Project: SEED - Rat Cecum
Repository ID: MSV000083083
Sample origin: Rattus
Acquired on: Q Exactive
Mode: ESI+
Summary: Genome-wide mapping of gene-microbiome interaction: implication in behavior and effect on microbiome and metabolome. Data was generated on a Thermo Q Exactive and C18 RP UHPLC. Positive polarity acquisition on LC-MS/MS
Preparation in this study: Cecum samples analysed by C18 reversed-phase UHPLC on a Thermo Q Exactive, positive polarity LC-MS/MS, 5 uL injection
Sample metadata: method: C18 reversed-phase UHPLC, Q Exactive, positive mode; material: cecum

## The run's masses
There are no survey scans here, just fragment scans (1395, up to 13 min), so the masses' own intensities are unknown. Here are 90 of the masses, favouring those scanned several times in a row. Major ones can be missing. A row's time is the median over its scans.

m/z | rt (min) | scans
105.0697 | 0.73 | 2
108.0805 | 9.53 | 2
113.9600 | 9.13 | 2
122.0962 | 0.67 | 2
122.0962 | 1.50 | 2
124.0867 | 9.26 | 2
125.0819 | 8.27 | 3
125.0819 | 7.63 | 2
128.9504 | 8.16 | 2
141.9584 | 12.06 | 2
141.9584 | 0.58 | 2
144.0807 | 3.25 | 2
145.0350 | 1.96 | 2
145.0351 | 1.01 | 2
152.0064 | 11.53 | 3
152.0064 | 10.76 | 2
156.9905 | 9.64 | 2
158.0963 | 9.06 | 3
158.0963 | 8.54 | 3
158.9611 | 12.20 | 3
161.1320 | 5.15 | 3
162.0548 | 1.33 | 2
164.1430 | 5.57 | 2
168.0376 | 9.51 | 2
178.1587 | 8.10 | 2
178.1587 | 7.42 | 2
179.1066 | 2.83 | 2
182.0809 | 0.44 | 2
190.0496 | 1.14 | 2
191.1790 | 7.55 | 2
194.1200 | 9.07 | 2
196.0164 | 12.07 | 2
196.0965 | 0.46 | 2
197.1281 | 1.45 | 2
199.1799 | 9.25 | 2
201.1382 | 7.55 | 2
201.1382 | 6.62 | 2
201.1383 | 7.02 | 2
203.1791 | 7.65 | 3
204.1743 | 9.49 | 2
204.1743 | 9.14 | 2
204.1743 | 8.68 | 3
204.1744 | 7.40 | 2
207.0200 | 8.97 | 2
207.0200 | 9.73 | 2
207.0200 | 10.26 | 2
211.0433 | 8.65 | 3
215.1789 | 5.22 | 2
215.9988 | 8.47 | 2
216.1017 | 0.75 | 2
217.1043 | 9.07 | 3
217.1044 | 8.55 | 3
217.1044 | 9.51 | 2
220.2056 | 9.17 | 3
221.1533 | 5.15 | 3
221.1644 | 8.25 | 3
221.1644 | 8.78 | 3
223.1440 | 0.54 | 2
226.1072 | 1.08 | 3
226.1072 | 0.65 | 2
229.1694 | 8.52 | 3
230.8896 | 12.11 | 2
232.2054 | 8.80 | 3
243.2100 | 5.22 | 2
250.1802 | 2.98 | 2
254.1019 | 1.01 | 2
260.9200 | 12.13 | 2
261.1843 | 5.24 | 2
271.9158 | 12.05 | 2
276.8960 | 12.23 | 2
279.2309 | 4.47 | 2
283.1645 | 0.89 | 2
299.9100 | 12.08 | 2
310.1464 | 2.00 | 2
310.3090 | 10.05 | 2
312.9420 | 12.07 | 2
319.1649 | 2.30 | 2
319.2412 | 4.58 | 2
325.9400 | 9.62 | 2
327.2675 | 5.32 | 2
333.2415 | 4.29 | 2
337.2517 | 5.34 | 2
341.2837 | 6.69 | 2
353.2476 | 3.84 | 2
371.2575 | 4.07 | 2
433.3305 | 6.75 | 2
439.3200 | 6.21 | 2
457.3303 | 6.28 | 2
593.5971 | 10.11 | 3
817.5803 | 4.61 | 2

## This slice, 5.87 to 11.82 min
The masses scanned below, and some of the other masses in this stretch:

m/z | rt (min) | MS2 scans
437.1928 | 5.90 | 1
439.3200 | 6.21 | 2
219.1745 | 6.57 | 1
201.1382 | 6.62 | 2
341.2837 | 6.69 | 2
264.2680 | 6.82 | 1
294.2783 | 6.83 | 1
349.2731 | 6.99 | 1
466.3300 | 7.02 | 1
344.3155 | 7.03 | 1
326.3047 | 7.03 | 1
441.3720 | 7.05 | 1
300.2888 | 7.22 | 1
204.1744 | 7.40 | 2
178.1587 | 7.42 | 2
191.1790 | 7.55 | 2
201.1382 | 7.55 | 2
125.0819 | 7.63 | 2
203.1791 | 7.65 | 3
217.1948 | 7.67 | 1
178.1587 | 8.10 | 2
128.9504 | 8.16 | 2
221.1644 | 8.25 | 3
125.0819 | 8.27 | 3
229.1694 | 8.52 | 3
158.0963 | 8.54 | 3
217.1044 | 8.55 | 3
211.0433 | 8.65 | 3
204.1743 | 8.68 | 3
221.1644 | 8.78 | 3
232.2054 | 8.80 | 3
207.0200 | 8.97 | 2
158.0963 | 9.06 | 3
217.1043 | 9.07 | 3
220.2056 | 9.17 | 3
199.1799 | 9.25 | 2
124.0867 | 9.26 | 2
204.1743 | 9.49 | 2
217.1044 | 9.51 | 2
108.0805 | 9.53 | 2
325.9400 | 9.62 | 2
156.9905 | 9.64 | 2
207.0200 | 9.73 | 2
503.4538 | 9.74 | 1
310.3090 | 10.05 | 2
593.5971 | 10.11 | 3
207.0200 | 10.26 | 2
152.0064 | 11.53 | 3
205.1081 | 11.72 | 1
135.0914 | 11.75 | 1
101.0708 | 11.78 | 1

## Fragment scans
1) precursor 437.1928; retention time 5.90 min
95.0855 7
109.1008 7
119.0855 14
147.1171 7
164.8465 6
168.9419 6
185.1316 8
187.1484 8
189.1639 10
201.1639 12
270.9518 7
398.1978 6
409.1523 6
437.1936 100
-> Assigned product ions: 201.1639 C15H21+, 189.1639 C14H21+, 119.0855 C9H11+. Tentative composition C24H30NaO6+.

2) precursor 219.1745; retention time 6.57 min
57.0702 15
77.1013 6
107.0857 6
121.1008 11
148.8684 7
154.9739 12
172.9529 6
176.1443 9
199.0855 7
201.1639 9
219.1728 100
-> Precursor loses H2O to 201.1639. Fragments: 121.1008 C9H13+, 57.0702 C4H9+. Ion C15H23O+, likely [M+H]+ of C15H22O; structure open.

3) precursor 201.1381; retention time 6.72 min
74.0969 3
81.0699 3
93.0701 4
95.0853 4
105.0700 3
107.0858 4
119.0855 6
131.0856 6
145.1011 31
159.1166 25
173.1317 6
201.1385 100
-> Ion C13H17N2+, likely [M+H]+ of C13H16N2; structure open.

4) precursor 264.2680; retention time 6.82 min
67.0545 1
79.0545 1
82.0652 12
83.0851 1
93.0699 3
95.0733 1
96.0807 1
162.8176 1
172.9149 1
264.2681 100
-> Fragments: 96.0807 C6H10N+, 93.0699 C7H9+, 82.0652 C5H8N+, 67.0545 C5H7+. The ion is C18H34N+.

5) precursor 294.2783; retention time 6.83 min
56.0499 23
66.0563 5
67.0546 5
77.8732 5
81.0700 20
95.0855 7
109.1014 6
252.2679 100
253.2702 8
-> Tentative composition C19H36NO+.
Ranked candidates for C19H37NO2 [M+H-H2O]+:
- CCCCCCCCCCCCC=CC(O)C(C)NC(C)=O (in silico): 10%
- CCCCCCCCCCCCCC=CC(O)CNC(C)=O (in silico): 4%
- none of these: 86%

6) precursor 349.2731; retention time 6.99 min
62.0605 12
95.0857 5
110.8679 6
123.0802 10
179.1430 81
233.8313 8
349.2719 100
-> Ion C22H37O3+, likely [M+H]+ of C22H36O3; structure open.
Ranked candidates for C22H36O3 [M+H]+:
- 12,15-Epoxy-13,14-dimethyleicosa-10,12,14-trienoic acid, CCCCCc1oc(C=CCCCCCCCCC(=O)O)c(C)c1C: 50%
- 10-(4-octylfuran-3-yl)dec-8-enoic acid, CCCCCCCCc1cocc1CC=CCCCCCCC(=O)O: 4%
- none of these: 46%

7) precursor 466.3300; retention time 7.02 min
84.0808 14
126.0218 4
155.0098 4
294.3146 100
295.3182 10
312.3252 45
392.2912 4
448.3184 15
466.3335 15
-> Ion C23H49NO6P+, likely [M+H]+ of C23H48NO6P; structure open. Likely class: Glycerophospholipids.
Ranked candidates for C23H48NO6P [M+H]+:
- CCCCCCCCC=CCCCCCCCCNCCOP(=O)(O)OCC(O)CO (in silico): 15%
- none of these: 85%

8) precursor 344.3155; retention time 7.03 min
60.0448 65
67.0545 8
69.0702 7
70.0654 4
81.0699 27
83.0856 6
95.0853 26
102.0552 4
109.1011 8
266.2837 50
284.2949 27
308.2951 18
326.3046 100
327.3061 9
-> Lipid Cer 20:0;O2 (C20H41NO3, [M+H]+); chains and positions are not fixed.

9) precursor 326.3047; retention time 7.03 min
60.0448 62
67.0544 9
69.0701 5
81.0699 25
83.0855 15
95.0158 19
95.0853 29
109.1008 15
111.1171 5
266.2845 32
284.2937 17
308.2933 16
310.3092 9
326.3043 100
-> Appears at about the same time as scan 8, and the two masses fit one molecule, C20H41NO3, as [M+H]+ there and [M+H-H2O]+ here. That would make the ion C20H40NO2+.

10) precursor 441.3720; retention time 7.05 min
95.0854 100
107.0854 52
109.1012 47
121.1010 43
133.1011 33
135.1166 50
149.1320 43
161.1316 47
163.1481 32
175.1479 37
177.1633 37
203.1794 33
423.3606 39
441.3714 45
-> The ion is C30H49O2+.

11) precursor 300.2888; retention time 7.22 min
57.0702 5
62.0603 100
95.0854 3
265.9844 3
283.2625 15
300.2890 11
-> Neutral losses: H3N (ammonia) to 283.2625. [M+H]+ of Palmitoylethanolamide (C18H37NO2); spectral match. C(CCC)CCCCCCCCCCCC(=O)NCCO Branching and double-bond position are not determined by this spectrum.

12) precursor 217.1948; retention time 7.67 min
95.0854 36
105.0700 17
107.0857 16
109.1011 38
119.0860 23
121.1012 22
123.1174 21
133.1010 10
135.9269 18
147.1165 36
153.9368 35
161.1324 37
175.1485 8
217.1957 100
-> The ion is C16H25+.

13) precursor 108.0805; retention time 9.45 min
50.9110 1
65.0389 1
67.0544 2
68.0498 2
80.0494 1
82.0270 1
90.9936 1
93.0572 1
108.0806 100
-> The ion is C7H10N+.

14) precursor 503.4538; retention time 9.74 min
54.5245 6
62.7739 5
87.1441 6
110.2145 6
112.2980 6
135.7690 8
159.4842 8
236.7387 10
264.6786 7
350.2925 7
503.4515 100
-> The ion is C30H60N2NaO2+. Another ion of the same compound would help confirm this.

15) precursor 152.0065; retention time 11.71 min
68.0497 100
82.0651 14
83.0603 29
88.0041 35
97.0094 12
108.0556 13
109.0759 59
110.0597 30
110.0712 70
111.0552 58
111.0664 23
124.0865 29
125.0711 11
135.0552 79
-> Unknown.

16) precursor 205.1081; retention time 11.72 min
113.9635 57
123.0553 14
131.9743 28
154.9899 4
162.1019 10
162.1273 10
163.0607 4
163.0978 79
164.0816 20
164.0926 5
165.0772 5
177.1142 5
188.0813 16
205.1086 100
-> The ion is C10H13N4O+. Another ion of the same compound would help confirm this.

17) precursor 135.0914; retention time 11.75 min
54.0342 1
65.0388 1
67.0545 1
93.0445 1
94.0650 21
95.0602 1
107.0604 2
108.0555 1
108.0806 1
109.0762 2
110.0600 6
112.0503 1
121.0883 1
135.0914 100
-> The ion is C8H11N2+.

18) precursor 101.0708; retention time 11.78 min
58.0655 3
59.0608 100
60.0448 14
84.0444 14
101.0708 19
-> Assigned product ions: 84.0444 C4H6NO+, 60.0448 C2H6NO+, 59.0608 C2H7N2+. Ion C4H9N2O+, likely [M+H]+ of C4H8N2O; structure open.

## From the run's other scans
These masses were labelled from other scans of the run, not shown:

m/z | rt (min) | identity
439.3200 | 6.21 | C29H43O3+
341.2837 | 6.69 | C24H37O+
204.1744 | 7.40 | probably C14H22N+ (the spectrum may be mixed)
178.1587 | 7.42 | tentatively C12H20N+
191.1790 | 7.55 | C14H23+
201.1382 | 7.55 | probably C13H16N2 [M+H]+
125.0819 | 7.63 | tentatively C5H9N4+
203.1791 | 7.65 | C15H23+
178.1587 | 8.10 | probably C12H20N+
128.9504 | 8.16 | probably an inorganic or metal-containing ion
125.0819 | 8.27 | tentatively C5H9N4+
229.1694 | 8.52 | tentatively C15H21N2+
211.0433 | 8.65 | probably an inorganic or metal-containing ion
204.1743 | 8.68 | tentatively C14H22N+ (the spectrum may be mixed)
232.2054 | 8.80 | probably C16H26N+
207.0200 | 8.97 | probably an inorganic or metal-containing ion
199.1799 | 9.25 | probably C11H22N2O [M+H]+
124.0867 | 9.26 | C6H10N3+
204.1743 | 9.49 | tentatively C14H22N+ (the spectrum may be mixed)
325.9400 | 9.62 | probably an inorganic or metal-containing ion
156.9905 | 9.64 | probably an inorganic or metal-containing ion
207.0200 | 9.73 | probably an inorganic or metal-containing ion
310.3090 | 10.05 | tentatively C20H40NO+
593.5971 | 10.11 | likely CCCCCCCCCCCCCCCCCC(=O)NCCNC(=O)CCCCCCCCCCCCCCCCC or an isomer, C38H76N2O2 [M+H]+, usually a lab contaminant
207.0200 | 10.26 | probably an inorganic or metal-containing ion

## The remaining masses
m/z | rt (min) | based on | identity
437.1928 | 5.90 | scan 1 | tentatively C24H30NaO6+
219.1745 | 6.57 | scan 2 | probably C15H22O [M+H]+
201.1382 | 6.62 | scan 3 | probably C13H16N2 [M+H]+
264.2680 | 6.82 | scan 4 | C18H34N+
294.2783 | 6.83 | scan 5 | tentatively C19H36NO+
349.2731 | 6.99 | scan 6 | probably C22H36O3 [M+H]+
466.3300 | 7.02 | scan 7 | probably C23H48NO6P [M+H]+
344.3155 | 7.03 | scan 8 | Cer 20:0;O2, C20H41NO3 [M+H]+
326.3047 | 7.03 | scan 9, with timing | probably [M+H-H2O]+ of the molecule that gives 344.3155 (Cer 20:0;O2)
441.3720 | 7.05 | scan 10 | C30H49O2+
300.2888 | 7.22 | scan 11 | putatively Palmitoylethanolamide or an isomer, C18H37NO2 [M+H]+
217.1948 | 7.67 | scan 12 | C16H25+
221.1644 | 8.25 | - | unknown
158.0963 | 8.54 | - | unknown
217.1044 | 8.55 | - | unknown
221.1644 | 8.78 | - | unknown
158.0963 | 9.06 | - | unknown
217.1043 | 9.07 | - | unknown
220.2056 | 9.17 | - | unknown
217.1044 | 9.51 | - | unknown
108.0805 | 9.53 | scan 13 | C7H10N+
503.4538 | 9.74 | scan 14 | probably C30H60N2NaO2+
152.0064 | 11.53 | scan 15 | unknown
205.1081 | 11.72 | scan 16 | probably C10H13N4O+
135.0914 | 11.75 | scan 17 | C8H11N2+
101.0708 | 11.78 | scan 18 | probably C4H8N2O [M+H]+

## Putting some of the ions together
- At 7.03 min, 2 masses probably come from one molecule, Cer 20:0;O2 (C20H41NO3): 344.3155 [M+H]+ and 326.3047 [M+H-H2O]+.